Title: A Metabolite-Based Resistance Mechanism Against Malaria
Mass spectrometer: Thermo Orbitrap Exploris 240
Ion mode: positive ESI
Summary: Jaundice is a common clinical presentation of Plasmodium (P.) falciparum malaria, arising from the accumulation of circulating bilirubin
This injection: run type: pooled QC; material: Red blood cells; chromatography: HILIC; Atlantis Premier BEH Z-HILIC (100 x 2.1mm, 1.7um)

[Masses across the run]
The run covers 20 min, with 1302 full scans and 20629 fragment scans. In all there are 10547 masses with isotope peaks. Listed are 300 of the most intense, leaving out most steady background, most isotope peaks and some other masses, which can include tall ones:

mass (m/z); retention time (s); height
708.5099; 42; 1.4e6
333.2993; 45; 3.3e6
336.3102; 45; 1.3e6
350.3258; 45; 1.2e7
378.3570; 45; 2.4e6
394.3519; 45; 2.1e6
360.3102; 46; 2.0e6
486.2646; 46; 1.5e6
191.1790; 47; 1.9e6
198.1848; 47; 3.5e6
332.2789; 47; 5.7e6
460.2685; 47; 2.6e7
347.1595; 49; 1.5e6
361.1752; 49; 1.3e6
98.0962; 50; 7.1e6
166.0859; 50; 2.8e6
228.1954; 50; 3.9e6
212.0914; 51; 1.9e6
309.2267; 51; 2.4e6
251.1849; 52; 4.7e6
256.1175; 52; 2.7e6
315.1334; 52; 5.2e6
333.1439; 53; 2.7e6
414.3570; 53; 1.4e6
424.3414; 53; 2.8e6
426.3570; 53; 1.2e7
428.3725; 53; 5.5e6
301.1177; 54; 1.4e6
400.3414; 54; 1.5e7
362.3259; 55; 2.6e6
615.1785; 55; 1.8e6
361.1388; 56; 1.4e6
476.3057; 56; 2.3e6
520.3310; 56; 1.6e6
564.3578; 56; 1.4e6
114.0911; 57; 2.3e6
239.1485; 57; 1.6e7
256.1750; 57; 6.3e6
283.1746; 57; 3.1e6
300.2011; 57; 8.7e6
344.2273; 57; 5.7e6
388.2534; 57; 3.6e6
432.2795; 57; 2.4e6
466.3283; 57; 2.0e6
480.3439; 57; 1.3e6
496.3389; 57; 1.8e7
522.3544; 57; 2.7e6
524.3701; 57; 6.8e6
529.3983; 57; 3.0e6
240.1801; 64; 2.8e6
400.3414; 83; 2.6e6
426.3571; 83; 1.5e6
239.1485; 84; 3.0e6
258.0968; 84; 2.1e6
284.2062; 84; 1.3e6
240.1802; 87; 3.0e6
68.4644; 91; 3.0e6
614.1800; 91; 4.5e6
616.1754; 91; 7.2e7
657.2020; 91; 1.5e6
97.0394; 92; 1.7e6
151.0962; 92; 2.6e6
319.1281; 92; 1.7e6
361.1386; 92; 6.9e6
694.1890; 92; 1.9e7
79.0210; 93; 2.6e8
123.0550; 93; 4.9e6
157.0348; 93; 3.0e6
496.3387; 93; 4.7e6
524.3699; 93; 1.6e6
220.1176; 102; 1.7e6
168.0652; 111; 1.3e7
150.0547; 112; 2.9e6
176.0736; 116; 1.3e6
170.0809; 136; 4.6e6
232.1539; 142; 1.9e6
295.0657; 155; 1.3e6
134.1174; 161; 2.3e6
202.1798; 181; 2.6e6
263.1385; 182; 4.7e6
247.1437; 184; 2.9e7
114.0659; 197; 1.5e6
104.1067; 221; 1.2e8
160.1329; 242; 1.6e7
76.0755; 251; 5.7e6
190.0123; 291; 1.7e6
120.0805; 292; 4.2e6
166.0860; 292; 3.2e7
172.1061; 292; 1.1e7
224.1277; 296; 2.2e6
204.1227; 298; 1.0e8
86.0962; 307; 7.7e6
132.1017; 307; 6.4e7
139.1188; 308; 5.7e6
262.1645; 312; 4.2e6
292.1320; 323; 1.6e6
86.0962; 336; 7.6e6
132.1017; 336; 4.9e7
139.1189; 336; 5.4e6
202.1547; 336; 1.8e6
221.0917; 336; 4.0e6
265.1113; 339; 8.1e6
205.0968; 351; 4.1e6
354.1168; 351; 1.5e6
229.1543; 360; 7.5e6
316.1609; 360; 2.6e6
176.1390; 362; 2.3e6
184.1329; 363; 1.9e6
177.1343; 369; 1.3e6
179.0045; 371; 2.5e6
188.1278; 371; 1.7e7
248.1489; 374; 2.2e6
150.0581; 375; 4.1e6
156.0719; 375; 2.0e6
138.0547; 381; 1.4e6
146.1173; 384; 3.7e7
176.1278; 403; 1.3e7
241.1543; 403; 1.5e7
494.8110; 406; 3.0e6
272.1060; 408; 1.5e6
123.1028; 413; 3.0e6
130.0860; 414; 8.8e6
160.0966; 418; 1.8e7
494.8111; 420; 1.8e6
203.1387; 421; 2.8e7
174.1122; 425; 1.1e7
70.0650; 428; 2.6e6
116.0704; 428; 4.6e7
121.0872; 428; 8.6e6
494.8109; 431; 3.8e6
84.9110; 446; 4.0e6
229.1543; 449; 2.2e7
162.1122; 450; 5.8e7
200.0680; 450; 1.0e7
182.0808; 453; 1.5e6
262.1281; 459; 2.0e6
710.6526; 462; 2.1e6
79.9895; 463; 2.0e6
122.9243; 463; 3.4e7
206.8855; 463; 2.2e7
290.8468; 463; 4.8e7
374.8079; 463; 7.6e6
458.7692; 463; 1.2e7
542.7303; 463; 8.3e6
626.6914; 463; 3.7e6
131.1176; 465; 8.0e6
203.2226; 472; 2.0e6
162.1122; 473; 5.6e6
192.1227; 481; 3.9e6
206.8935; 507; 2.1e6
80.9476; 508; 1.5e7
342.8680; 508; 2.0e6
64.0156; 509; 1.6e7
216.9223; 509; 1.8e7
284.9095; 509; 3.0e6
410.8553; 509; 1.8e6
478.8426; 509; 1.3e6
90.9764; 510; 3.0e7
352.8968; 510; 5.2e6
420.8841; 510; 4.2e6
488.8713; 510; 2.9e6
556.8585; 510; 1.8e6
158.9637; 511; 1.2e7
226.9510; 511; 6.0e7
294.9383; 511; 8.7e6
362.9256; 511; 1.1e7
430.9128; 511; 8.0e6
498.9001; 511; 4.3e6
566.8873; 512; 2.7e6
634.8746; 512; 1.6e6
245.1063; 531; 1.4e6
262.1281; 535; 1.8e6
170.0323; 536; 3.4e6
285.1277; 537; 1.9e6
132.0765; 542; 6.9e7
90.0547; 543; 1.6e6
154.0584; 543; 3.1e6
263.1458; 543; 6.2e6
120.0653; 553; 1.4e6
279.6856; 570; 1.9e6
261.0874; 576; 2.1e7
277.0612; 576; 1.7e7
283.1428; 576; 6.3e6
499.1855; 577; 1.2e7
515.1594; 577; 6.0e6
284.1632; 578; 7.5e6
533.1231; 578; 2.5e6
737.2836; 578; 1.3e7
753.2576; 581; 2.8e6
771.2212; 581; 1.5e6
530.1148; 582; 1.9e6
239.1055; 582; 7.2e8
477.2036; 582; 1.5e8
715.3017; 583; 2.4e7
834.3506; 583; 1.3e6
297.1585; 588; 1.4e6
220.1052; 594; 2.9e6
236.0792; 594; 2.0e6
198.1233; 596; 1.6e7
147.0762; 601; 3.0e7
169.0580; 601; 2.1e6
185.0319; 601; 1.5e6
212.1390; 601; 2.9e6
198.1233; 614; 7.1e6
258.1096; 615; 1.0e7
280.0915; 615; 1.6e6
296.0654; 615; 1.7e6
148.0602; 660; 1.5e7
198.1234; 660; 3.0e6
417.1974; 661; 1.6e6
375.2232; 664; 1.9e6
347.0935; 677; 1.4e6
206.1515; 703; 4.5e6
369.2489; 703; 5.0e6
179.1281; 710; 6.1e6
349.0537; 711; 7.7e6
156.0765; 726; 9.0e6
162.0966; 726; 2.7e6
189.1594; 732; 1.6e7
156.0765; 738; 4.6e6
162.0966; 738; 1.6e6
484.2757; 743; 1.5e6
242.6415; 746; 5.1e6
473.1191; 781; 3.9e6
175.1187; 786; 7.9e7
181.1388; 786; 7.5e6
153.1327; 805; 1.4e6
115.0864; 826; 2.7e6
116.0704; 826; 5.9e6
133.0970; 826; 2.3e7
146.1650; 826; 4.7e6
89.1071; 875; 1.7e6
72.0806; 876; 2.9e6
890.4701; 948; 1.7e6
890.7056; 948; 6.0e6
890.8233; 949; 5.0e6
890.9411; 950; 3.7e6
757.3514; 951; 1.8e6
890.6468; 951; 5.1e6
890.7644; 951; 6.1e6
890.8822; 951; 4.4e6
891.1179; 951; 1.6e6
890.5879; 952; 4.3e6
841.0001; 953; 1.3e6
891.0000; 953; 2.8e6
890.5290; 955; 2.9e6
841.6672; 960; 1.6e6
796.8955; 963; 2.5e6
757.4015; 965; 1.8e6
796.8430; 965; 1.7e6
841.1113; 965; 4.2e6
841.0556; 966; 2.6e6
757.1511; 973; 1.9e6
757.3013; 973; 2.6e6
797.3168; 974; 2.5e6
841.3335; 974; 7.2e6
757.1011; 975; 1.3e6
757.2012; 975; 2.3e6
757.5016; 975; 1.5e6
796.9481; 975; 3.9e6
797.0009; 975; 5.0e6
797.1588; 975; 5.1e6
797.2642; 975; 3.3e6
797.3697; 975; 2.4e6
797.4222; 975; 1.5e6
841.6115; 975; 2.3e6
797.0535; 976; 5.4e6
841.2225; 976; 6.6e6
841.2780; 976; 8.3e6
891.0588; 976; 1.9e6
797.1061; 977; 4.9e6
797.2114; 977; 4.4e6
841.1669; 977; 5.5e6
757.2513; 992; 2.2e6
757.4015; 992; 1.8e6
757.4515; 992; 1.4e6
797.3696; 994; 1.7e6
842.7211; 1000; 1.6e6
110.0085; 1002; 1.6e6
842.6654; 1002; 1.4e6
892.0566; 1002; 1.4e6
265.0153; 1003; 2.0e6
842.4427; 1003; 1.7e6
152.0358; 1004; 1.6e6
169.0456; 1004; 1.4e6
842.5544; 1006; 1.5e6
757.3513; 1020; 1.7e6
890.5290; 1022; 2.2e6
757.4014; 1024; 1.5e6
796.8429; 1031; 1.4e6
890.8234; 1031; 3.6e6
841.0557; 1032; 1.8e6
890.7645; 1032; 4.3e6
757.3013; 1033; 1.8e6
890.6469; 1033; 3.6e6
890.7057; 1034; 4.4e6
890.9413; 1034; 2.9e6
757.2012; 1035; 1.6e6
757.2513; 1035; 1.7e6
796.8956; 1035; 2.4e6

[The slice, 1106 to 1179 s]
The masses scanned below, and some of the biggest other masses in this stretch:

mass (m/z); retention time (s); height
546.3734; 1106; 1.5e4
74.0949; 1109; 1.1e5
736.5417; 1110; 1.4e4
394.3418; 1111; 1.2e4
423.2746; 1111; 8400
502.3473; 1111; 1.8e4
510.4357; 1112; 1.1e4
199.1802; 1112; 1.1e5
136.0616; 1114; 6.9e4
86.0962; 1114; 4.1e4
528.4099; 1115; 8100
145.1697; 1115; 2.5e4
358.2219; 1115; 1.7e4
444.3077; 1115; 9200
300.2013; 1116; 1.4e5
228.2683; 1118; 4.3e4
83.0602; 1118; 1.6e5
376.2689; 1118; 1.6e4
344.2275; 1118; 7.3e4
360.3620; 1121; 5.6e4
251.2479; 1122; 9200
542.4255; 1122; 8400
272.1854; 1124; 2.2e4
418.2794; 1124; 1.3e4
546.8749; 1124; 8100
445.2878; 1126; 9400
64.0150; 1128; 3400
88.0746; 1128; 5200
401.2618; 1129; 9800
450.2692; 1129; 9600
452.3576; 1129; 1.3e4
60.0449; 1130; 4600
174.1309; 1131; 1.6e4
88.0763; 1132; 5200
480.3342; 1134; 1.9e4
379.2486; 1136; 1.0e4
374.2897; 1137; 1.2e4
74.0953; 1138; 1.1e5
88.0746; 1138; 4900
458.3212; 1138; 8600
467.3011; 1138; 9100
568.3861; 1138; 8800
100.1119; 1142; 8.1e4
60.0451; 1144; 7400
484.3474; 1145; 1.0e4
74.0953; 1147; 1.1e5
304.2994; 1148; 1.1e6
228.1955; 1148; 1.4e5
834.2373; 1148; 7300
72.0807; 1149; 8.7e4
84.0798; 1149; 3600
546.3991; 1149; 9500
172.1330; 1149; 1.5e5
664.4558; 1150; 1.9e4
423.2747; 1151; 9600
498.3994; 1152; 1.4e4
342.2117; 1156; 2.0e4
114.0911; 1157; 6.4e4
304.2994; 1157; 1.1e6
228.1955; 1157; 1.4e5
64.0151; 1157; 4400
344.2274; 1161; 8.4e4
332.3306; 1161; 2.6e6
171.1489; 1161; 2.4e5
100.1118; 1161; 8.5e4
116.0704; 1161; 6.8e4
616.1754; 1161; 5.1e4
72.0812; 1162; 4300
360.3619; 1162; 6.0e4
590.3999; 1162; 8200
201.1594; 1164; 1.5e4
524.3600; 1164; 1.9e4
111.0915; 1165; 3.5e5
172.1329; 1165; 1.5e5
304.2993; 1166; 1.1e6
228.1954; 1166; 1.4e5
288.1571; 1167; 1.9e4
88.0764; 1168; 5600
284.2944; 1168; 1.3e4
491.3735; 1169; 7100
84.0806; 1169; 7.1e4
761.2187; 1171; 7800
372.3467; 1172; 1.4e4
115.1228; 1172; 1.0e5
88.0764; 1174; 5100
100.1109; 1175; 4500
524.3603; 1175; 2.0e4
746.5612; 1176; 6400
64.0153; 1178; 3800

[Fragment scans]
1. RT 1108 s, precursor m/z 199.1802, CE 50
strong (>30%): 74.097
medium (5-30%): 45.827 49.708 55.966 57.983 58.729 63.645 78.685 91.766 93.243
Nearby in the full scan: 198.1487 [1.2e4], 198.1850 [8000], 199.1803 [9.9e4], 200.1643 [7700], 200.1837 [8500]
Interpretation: C11H23N2O+; most likely C11H22N2O as [M+H]+. No structure assigned. Some main peaks are unassigned, so the spectrum may be mixed.

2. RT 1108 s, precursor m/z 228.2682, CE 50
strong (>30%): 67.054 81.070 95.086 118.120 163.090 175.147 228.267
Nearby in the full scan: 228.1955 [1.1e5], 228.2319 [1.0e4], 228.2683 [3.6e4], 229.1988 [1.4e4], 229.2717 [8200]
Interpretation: Composition C15H34N+; not identified further. A better scan would help confirm this. The spectrum may be mixed.

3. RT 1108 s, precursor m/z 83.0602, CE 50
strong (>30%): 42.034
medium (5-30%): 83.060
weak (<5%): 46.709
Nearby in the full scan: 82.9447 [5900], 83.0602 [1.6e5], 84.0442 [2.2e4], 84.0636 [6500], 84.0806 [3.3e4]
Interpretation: Composition C4H7N2+; not identified further. A better scan would help confirm this. Estimated probability 0.98.
Peak assignments: m/z 42.034 C2H4N+ loss of C2H3N | m/z 83.060 C4H7N2+ precursor

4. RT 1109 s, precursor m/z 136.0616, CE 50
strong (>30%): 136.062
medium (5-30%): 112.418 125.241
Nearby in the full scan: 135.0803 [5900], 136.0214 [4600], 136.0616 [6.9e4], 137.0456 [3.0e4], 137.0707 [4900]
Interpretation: Composition C5H6N5+; not identified further. A better scan would help confirm this.

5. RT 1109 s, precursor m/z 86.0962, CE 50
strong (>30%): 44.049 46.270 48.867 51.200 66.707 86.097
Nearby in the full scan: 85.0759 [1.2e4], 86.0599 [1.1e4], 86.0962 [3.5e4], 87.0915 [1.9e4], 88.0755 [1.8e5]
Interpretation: Composition C5H12N+; not identified further. A better scan would help confirm this. Some main peaks are unassigned, so the spectrum may be mixed.

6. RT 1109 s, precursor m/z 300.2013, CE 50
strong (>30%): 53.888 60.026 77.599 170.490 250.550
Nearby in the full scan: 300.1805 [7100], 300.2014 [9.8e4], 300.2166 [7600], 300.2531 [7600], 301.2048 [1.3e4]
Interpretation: Composition C12H30NO7+; not identified further. A better scan would help confirm this. Some main peaks are unassigned, so the spectrum may be mixed.

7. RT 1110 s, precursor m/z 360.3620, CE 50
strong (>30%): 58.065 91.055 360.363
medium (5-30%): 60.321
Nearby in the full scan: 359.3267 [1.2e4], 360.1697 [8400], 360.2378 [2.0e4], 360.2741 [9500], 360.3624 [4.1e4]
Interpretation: [M]+ of C25H46N; a weak lead is Cetalkonium, CCCCCCCCCCCCCCCC[N+](C)(C)Cc1ccccc1 or something close to it. Estimated probability 0.59. Likely class: Benzene and substituted derivatives. A better scan would help confirm this. The spectrum may be mixed.
Peak assignments: m/z 58.065 C3H8N+ | m/z 91.055 C7H7+ | m/z 360.363 C25H46N+ precursor

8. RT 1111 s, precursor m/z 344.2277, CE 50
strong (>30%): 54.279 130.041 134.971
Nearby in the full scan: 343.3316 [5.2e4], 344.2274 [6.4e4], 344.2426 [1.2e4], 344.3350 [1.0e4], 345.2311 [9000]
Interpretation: Tentative composition C14H34NO8+. A better scan would help confirm this. Some main peaks are unassigned, so the spectrum may be mixed.

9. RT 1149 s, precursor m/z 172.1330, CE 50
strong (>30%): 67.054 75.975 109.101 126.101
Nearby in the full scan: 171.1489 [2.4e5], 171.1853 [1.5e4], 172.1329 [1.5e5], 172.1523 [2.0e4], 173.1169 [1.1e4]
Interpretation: Composition C9H18NO2+; not identified further. Estimated probability 1.00. Likely class: Carboxylic acids and derivatives.
Peak assignments: m/z 67.054 C5H7+ loss of C4H11NO2 | m/z 109.101 C8H13+ loss of CH5NO2

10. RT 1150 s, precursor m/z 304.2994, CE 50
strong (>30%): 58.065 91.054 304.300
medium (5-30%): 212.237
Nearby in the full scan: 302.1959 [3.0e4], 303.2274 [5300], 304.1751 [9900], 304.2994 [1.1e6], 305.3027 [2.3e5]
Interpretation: Benzododecinium, CCCCCCCCCCCC[N+](C)(C)Cc1ccccc1 or a close isomer (C21H38N, [M]+). Estimated probability 0.97. Likely class: Benzene and substituted derivatives.
Peak assignments: m/z 58.065 C3H8N+ | m/z 91.054 C7H7+ | m/z 212.237 C14H30N+ loss of C7H8 | m/z 304.300 C21H38N+ precursor

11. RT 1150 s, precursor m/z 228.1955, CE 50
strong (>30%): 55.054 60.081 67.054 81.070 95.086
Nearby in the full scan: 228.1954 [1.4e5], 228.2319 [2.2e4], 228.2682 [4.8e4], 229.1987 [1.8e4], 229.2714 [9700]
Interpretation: Composition C13H26NO2+; not identified further. Estimated probability 0.99.
Peak assignments: m/z 55.054 C4H7+ loss of C9H19NO2 | m/z 60.081 C3H10N+ loss of C10H16O2 | m/z 67.054 C5H7+ loss of C8H19NO2 | m/z 81.070 C6H9+ loss of C7H17NO2 | m/z 95.086 C7H11+ loss of C6H15NO2

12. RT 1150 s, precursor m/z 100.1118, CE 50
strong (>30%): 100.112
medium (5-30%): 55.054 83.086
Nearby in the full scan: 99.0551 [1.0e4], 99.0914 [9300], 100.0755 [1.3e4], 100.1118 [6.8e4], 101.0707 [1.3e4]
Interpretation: Composition C6H14N+; not identified further. Estimated probability 1.00.
Peak assignments: m/z 55.054 C4H7+ loss of C2H7N | m/z 83.086 C6H11+ loss of NH3 | m/z 100.112 C6H14N+ precursor

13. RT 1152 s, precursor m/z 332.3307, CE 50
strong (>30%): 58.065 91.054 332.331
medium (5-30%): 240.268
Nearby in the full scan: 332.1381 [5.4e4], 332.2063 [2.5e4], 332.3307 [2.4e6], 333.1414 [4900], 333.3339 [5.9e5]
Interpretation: Benzyl-dimethyl-tetradecylammonium, CCCCCCCCCCCCCC[N+](C)(C)Cc1ccccc1 or a close isomer (C23H42N, [M]+). Estimated probability 0.97. Likely class: Benzene and substituted derivatives.
Peak assignments: m/z 58.065 C3H8N+ | m/z 91.054 C7H7+ | m/z 240.268 C16H34N+ loss of C7H8 | m/z 332.331 C23H42N+ precursor

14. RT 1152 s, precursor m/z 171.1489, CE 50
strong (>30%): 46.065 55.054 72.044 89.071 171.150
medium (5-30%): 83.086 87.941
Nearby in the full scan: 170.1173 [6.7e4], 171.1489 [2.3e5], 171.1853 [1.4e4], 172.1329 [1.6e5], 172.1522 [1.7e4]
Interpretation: C9H18N2O, seen as [M+H]+; assigned to 3-Cyclohexyl-1,1-dimethylurea, CN(C)C(=O)NC1CCCCC1. Estimated probability 0.92. Likely class: Organic carbonic acids and derivatives.
Ranked candidates for C9H18N2O [M+H]+: 3-Cyclohexyl-1,1-dimethylurea, CN(C)C(=O)NC1CCCCC1 (92%) | something else (8%)
Peak assignments: m/z 46.065 C2H8N+ loss of C7H11NO | m/z 55.054 C4H7+ loss of C5H12N2O | m/z 72.044 C3H6NO+ loss of C6H13N | m/z 83.086 C6H11+ from *C1CCCCC1 | m/z 89.071 C3H9N2O+ loss of C6H10 | m/z 171.150 C9H19N2O+ precursor

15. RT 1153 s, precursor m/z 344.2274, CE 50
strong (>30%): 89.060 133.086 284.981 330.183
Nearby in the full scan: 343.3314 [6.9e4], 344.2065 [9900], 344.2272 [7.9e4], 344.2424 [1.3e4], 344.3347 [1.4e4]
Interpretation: C14H30O8, seen as [M+NH4]+; assigned to heptaethylene glycol, OCCOCCOCCOCCOCCOCCOCCO. Estimated probability 0.93.
Ranked candidates for C14H30O8 [M+NH4]+: heptaethylene glycol, OCCOCCOCCOCCOCCOCCOCCO (93%) | something else (7%)
Peak assignments: m/z 89.060 C4H9O2+ from *CCOCCO | m/z 133.086 C6H13O3+ from *CCOCCOCCO

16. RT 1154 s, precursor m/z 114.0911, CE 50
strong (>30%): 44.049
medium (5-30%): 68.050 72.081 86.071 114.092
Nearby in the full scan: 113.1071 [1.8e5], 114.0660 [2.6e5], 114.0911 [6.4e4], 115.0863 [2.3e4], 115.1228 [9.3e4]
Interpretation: Composition C6H12NO+; not identified further. Estimated probability 0.97.
Peak assignments: m/z 44.049 C2H6N+ loss of C4H6O | m/z 68.050 C4H6N+ loss of C2H6O | m/z 72.081 C4H10N+ loss of C2H2O | m/z 114.092 C6H12NO+ precursor

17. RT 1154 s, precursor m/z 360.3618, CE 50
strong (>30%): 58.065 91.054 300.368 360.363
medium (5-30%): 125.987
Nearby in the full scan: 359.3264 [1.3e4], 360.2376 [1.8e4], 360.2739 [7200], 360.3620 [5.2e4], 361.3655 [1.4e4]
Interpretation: Composition C25H46N+; not identified further. Estimated probability 1.00. Likely class: Benzene and substituted derivatives.
Peak assignments: m/z 58.065 C3H8N+ | m/z 91.054 C7H7+ | m/z 360.363 C25H46N+ precursor

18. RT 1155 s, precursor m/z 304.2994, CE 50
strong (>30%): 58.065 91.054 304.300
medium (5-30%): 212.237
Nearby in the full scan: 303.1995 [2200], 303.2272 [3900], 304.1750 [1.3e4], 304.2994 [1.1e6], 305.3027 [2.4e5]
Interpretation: Composition C21H38N+; not identified further. Estimated probability 1.00. Likely class: Benzene and substituted derivatives.
Peak assignments: m/z 58.065 C3H8N+ | m/z 91.054 C7H7+ | m/z 212.237 C14H30N+ loss of C7H8 | m/z 304.300 C21H38N+ precursor

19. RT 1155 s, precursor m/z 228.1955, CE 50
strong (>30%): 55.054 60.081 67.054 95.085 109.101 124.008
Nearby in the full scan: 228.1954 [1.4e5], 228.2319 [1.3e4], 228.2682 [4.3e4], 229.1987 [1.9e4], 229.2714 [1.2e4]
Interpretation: Composition C13H26NO2+; not identified further. Estimated probability 0.98.
Peak assignments: m/z 55.054 C4H7+ loss of C9H19NO2 | m/z 60.081 C3H10N+ loss of C10H16O2 | m/z 67.054 C5H7+ loss of C8H19NO2 | m/z 95.085 C7H11+ loss of C6H15NO2 | m/z 109.101 C8H13+ loss of C5H13NO2

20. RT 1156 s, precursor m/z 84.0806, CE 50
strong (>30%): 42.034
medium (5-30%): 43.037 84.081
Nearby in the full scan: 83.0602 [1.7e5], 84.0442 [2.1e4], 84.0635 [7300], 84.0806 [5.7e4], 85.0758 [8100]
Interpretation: Composition C5H10N+; not identified further. Possibly formed in the source. Estimated probability 0.98.
Peak assignments: m/z 42.034 C2H4N+ loss of C3H6 | m/z 84.081 C5H10N+ precursor

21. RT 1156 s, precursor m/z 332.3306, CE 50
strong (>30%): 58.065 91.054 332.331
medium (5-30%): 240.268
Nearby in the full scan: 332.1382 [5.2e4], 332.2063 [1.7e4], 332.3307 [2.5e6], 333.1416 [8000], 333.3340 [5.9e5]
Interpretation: Composition C23H42N+; not identified further. Estimated probability 1.00. Likely class: Benzene and substituted derivatives.
Peak assignments: m/z 58.065 C3H8N+ | m/z 91.054 C7H7+ | m/z 240.268 C16H34N+ loss of C7H8 | m/z 332.331 C23H42N+ precursor

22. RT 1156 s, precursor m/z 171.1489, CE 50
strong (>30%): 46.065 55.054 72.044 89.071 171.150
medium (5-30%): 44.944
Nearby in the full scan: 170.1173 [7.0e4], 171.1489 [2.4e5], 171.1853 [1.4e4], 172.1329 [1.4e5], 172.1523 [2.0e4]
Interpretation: C9H19N2O+; most likely C9H18N2O as [M+H]+. No structure assigned. Estimated probability 0.99. Likely class: Organic carbonic acids and derivatives.
Ranked candidates for C9H18N2O [M+H]+: 3-Cyclohexyl-1,1-dimethylurea, CN(C)C(=O)NC1CCCCC1 (31%) | something else (69%)
Peak assignments: m/z 46.065 C2H8N+ loss of C7H11NO | m/z 55.054 C4H7+ loss of C5H12N2O | m/z 72.044 C3H6NO+ loss of C6H13N | m/z 89.071 C3H9N2O+ loss of C6H10 | m/z 171.150 C9H19N2O+ precursor

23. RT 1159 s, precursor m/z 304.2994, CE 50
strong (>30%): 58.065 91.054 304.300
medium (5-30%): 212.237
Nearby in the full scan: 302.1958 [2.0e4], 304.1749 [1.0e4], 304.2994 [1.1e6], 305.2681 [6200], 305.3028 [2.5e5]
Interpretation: Composition C21H38N+; not identified further. Estimated probability 1.00. Likely class: Benzene and substituted derivatives.
Peak assignments: m/z 58.065 C3H8N+ | m/z 91.054 C7H7+ | m/z 212.237 C14H30N+ loss of C7H8 | m/z 304.300 C21H38N+ precursor

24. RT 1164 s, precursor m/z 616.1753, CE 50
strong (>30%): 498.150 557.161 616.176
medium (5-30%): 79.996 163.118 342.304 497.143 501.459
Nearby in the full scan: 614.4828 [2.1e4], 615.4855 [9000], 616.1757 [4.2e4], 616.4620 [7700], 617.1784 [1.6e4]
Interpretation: Precursor ion composition C30H27FN7O5S+; no structure assigned.
Peak assignments: m/z 79.996 CH3FNS+ | m/z 163.118 C5H15N4O2+ | m/z 497.143 C28H22FN4O2S+ loss of C2H5N3O3 | m/z 557.161 C28H25N6O5S+ loss of C2H2FN | m/z 616.176 C30H27FN7O5S+ precursor

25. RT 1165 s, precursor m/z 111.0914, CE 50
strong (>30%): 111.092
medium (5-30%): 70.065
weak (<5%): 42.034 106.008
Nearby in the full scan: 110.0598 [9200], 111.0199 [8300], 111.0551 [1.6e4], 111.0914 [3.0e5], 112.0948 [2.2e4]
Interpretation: Composition C6H11N2+; not identified further. Estimated probability 0.99.
Peak assignments: m/z 42.034 C2H4N+ loss of C4H7N | m/z 70.065 C4H8N+ loss of C2H3N | m/z 111.092 C6H11N2+ precursor

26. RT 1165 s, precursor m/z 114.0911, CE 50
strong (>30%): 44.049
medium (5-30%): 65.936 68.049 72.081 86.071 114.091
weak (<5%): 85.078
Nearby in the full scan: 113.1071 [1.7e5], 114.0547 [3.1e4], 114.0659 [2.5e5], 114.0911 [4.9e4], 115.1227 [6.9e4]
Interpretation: Composition C6H12NO+; not identified further. Estimated probability 0.97.
Peak assignments: m/z 44.049 C2H6N+ loss of C4H6O | m/z 68.049 C4H6N+ loss of C2H6O | m/z 72.081 C4H10N+ loss of C2H2O | m/z 114.091 C6H12NO+ precursor

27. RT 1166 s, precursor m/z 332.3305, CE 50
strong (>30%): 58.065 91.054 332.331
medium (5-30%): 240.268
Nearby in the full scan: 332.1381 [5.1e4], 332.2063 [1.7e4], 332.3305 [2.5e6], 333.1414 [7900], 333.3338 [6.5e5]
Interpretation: Benzyl-dimethyl-tetradecylammonium, CCCCCCCCCCCCCC[N+](C)(C)Cc1ccccc1 or a close isomer (C23H42N, [M]+). Estimated probability 0.97. Likely class: Benzene and substituted derivatives.
Peak assignments: m/z 58.065 C3H8N+ | m/z 91.054 C7H7+ | m/z 240.268 C16H34N+ loss of C7H8 | m/z 332.331 C23H42N+ precursor

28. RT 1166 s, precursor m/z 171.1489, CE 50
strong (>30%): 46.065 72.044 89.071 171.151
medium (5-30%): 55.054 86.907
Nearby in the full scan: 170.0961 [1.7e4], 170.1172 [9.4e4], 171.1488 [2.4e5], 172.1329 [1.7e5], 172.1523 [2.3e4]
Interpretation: C9H18N2O, seen as [M+H]+; assigned to 3-Cyclohexyl-1,1-dimethylurea, CN(C)C(=O)NC1CCCCC1. Estimated probability 0.91. Likely class: Organic carbonic acids and derivatives.
Ranked candidates for C9H18N2O [M+H]+: 3-Cyclohexyl-1,1-dimethylurea, CN(C)C(=O)NC1CCCCC1 (91%) | something else (9%)
Peak assignments: m/z 46.065 C2H8N+ loss of C7H11NO | m/z 55.054 C4H7+ loss of C5H12N2O | m/z 72.044 C3H6NO+ loss of C6H13N | m/z 89.071 C3H9N2O+ loss of C6H10

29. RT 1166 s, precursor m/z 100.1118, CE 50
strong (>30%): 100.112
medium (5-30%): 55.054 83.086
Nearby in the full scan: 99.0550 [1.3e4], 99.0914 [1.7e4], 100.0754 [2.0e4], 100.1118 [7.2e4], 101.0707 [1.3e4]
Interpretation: Composition C6H14N+; not identified further. Estimated probability 1.00.
Peak assignments: m/z 55.054 C4H7+ loss of C2H7N | m/z 83.086 C6H11+ loss of NH3 | m/z 100.112 C6H14N+ precursor

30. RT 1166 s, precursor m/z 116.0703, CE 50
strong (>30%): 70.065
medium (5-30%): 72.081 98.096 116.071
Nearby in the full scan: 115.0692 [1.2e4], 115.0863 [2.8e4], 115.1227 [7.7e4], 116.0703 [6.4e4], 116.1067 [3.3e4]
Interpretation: C5H9NO2, seen as [M+H]+; assigned to Proline, O=C(O)C1CCCN1. Estimated probability 0.96. Likely class: Carboxylic acids and derivatives.
Ranked candidates for C5H9NO2 [M+H]+: Proline, O=C(O)C1CCCN1 (96%) | something else (4%)
Peak assignments: m/z 70.065 C4H8N+ pyrrolinium (proline/pyrrolidine immonium) | m/z 72.081 C4H10N+ loss of CO2 | m/z 116.071 C5H10NO2+ precursor

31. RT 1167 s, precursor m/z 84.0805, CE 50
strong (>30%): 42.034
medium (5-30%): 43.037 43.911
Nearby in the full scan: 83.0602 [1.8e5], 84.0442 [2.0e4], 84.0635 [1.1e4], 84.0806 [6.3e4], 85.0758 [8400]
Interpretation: Composition C5H10N+; not identified further. Possibly formed in the source. Estimated probability 1.00.
Peak assignments: m/z 42.034 C2H4N+ loss of C3H6

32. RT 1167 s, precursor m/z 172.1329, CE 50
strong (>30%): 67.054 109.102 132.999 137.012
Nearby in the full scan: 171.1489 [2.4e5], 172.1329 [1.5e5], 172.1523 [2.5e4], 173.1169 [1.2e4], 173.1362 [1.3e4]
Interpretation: Composition C9H18NO2+; not identified further. Estimated probability 0.98.
Peak assignments: m/z 67.054 C5H7+ loss of C4H11NO2 | m/z 109.102 C8H13+ loss of CH5NO2

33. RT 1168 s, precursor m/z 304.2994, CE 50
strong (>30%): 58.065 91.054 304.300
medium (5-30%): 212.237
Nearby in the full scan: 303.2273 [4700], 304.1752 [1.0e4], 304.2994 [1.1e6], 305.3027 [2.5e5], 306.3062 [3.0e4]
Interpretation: Composition C21H38N+; not identified further. Estimated probability 1.00. Likely class: Benzene and substituted derivatives.
Peak assignments: m/z 58.065 C3H8N+ | m/z 91.054 C7H7+ | m/z 212.237 C14H30N+ loss of C7H8 | m/z 304.300 C21H38N+ precursor

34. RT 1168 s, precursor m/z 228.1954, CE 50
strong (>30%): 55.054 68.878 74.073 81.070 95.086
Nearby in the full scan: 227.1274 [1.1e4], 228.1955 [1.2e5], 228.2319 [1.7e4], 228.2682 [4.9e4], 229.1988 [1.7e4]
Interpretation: Composition C13H26NO2+; not identified further. Estimated probability 1.00.
Ranked candidates for C13H22O2 [M+NH4]+: Neryl propionate, CCC(=O)OCC=C(C)CCC=C(C)C (34%) | something else (66%)
Peak assignments: m/z 55.054 C4H7+ loss of C9H19NO2 | m/z 81.070 C6H9+ loss of C7H17NO2 | m/z 95.086 C7H11+ loss of C6H15NO2

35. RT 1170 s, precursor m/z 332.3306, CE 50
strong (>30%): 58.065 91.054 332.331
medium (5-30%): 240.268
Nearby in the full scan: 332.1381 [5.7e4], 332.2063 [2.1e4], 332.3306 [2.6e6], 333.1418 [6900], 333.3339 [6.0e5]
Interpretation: Benzyl-dimethyl-tetradecylammonium, CCCCCCCCCCCCCC[N+](C)(C)Cc1ccccc1 or a close isomer (C23H42N, [M]+). Estimated probability 0.97. Likely class: Benzene and substituted derivatives.
Peak assignments: m/z 58.065 C3H8N+ | m/z 91.054 C7H7+ | m/z 240.268 C16H34N+ loss of C7H8 | m/z 332.331 C23H42N+ precursor

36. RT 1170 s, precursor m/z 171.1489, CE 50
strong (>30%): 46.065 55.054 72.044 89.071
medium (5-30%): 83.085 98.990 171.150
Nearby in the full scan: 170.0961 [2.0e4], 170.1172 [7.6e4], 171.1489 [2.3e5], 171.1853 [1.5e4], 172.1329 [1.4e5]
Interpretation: C9H18N2O, seen as [M+H]+; assigned to 3-Cyclohexyl-1,1-dimethylurea, CN(C)C(=O)NC1CCCCC1. Estimated probability 0.92. Likely class: Organic carbonic acids and derivatives.
Ranked candidates for C9H18N2O [M+H]+: 3-Cyclohexyl-1,1-dimethylurea, CN(C)C(=O)NC1CCCCC1 (92%) | something else (8%)
Peak assignments: m/z 46.065 C2H8N+ loss of C7H11NO | m/z 55.054 C4H7+ loss of C5H12N2O | m/z 72.044 C3H6NO+ loss of C6H13N | m/z 83.085 C6H11+ from *C1CCCCC1 | m/z 89.071 C3H9N2O+ loss of C6H10 | m/z 171.150 C9H19N2O+ precursor

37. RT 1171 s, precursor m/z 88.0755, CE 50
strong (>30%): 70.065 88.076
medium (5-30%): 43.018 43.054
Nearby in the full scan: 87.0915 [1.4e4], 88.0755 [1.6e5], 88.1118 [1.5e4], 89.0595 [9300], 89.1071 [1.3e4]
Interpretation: C4H10NO+; most likely C4H9NO as [M+H]+. No structure assigned. Estimated probability 0.93.
Ranked candidates for C4H9NO [M+H]+: 3-aminobutan-2-one, CC(=O)C(C)N (19%) | something else (81%)
Peak assignments: m/z 43.018 C2H3O+ loss of C2H7N | m/z 43.054 C3H7+ loss of CH3NO | m/z 70.065 C4H8N+ loss of H2O | m/z 88.076 C4H10NO+ precursor

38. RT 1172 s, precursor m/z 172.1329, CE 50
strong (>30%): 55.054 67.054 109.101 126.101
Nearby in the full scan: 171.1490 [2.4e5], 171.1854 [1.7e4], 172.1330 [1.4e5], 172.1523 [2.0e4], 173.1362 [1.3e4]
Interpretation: Composition C9H18NO2+; not identified further. Estimated probability 1.00. Likely class: Carboxylic acids and derivatives.
Peak assignments: m/z 55.054 C4H7+ loss of C5H11NO2 | m/z 67.054 C5H7+ loss of C4H11NO2 | m/z 109.101 C8H13+ loss of CH5NO2

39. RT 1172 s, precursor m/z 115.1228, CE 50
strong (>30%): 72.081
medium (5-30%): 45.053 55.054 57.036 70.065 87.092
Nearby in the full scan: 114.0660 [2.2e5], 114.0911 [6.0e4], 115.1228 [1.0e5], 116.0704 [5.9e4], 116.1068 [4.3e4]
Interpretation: C6H15N2+; most likely C6H14N2 as [M+H]+. No structure assigned. Estimated probability 0.73.
Ranked candidates for C6H14N2 [M+H]+: 2,4,5-trimethylimidazolidine, CC1NC(C)C(C)N1 (5%) | 2-methyl-1,3-diazepane, CC1NCCCCN1 (4%) | N'-ethenylbutane-1,4-diamine, C=CNCCCCN (4%) | 2-(aziridin-1-yl)-2-methylpropan-1-amine, CC(C)(CN)N1CC1 (3%) | something else (84%)
Peak assignments: m/z 55.054 C4H7+ loss of C2H8N2 | m/z 70.065 C4H8N+ loss of C2H7N | m/z 72.081 C4H10N+ loss of C2H5N | m/z 87.092 C4H11N2+ loss of C2H4

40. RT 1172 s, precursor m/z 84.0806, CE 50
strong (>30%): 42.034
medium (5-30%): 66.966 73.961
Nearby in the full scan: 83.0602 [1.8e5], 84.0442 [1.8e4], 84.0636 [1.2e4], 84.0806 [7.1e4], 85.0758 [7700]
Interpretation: Composition C5H10N+; not identified further. Possibly formed in the source. Estimated probability 1.00.
Peak assignments: m/z 42.034 C2H4N+ loss of C3H6

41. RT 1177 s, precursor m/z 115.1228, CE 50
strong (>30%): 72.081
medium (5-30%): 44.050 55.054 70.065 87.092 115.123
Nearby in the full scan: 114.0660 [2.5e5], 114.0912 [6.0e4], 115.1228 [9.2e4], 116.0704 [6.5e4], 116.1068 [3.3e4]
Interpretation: C6H15N2+; most likely C6H14N2 as [M+H]+. No structure assigned. Estimated probability 0.74.
Ranked candidates for C6H14N2 [M+H]+: 2,4,5-trimethylimidazolidine, CC1NC(C)C(C)N1 (5%) | 2-methyl-1,3-diazepane, CC1NCCCCN1 (4%) | N'-ethenylbutane-1,4-diamine, C=CNCCCCN (4%) | 2-(aziridin-1-yl)-2-methylpropan-1-amine, CC(C)(CN)N1CC1 (3%) | something else (84%)
Peak assignments: m/z 44.050 C2H6N+ loss of C4H9N | m/z 55.054 C4H7+ loss of C2H8N2 | m/z 70.065 C4H8N+ loss of C2H7N | m/z 72.081 C4H10N+ loss of C2H5N | m/z 87.092 C4H11N2+ loss of C2H4 | m/z 115.123 C6H15N2+ precursor

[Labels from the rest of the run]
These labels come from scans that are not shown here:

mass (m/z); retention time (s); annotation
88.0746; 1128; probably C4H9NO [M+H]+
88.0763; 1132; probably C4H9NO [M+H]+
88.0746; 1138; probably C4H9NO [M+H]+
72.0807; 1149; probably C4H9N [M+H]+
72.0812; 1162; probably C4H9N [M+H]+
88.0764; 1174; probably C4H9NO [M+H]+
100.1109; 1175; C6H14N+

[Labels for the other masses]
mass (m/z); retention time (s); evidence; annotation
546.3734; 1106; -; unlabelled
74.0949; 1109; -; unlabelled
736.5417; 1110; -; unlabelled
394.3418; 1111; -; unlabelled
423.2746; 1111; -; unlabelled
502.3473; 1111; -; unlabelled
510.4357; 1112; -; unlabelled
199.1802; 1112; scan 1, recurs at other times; probably C11H22N2O [M+H]+ (the spectrum may be mixed) (perhaps background, or a peak's tail)
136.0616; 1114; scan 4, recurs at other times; probably C5H6N5+ (perhaps background, or a peak's tail)
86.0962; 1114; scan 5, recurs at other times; probably C5H12N+ (the spectrum may be mixed) (perhaps background, or a peak's tail)
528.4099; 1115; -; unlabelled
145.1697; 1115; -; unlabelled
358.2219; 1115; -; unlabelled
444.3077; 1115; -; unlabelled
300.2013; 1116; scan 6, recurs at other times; probably C12H30NO7+ (the spectrum may be mixed) (perhaps background, or a peak's tail)
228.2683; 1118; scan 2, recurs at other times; probably C15H34N+ (the spectrum may be mixed) (perhaps background, or a peak's tail)
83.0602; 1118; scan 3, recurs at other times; probably C4H7N2+ (perhaps background, or a peak's tail)
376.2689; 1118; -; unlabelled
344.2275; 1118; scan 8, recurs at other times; tentatively C14H34NO8+ (the spectrum may be mixed) (perhaps background, or a peak's tail)
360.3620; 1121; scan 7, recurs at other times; tentatively Cetalkonium or an isomer, C25H46N [M]+ (the spectrum may be mixed), usually a lab contaminant (perhaps background, or a peak's tail)
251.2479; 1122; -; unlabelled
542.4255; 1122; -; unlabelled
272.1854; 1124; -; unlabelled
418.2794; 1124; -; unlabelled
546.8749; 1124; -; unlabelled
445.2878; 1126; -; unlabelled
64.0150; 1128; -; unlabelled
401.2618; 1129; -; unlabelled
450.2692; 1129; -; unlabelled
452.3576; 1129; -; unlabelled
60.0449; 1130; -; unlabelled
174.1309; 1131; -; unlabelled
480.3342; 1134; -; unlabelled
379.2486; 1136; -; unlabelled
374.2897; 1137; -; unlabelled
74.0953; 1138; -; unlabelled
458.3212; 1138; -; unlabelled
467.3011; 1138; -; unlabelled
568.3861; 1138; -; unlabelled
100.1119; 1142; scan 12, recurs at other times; C6H14N+ (perhaps background, or a peak's tail)
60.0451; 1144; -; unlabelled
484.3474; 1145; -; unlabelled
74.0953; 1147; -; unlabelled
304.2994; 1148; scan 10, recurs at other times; Benzododecinium or an isomer, C21H38N [M]+, usually a lab contaminant (perhaps background, or a peak's tail)
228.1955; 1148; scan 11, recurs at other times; C13H26NO2+ (perhaps background, or a peak's tail)
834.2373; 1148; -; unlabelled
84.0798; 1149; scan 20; C5H10N+
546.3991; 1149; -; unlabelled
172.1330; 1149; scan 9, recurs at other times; C9H18NO2+ (perhaps background, or a peak's tail)
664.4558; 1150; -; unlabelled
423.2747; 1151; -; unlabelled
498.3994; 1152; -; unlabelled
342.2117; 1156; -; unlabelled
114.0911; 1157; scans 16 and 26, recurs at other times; C6H12NO+ (perhaps background, or a peak's tail)
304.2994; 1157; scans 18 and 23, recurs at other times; C21H38N+ (perhaps background, or a peak's tail)
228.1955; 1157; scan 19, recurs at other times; C13H26NO2+ (perhaps background, or a peak's tail)
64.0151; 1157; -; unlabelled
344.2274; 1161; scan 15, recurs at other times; heptaethylene glycol, C14H30O8 [M+NH4]+, usually a lab contaminant (perhaps background, or a peak's tail)
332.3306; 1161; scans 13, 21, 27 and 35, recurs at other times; Benzyl-dimethyl-tetradecylammonium or an isomer, C23H42N [M]+, usually a lab contaminant (perhaps background, or a peak's tail)
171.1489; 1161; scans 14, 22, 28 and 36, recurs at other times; 3-Cyclohexyl-1,1-dimethylurea, C9H18N2O [M+H]+ (perhaps background, or a peak's tail)
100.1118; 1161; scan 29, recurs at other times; C6H14N+ (perhaps background, or a peak's tail)
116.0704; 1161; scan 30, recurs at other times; Proline, C5H9NO2 [M+H]+ (perhaps background, or a peak's tail)
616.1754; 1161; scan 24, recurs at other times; C30H27FN7O5S+ (perhaps background, or a peak's tail)
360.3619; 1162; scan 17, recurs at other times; C25H46N+ (perhaps background, or a peak's tail)
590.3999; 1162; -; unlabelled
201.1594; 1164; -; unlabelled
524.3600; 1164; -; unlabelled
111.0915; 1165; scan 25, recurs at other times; C6H11N2+ (perhaps background, or a peak's tail)
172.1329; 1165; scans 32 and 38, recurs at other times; C9H18NO2+ (perhaps background, or a peak's tail)
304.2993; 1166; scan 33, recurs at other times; C21H38N+ (perhaps background, or a peak's tail)
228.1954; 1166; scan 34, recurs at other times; C13H26NO2+ (perhaps background, or a peak's tail)
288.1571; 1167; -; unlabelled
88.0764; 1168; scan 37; probably C4H9NO [M+H]+
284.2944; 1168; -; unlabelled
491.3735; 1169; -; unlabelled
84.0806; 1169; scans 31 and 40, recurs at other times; C5H10N+ (perhaps background, or a peak's tail)
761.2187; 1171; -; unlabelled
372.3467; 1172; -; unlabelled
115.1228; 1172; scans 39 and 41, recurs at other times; probably C6H14N2 [M+H]+ (perhaps background, or a peak's tail)
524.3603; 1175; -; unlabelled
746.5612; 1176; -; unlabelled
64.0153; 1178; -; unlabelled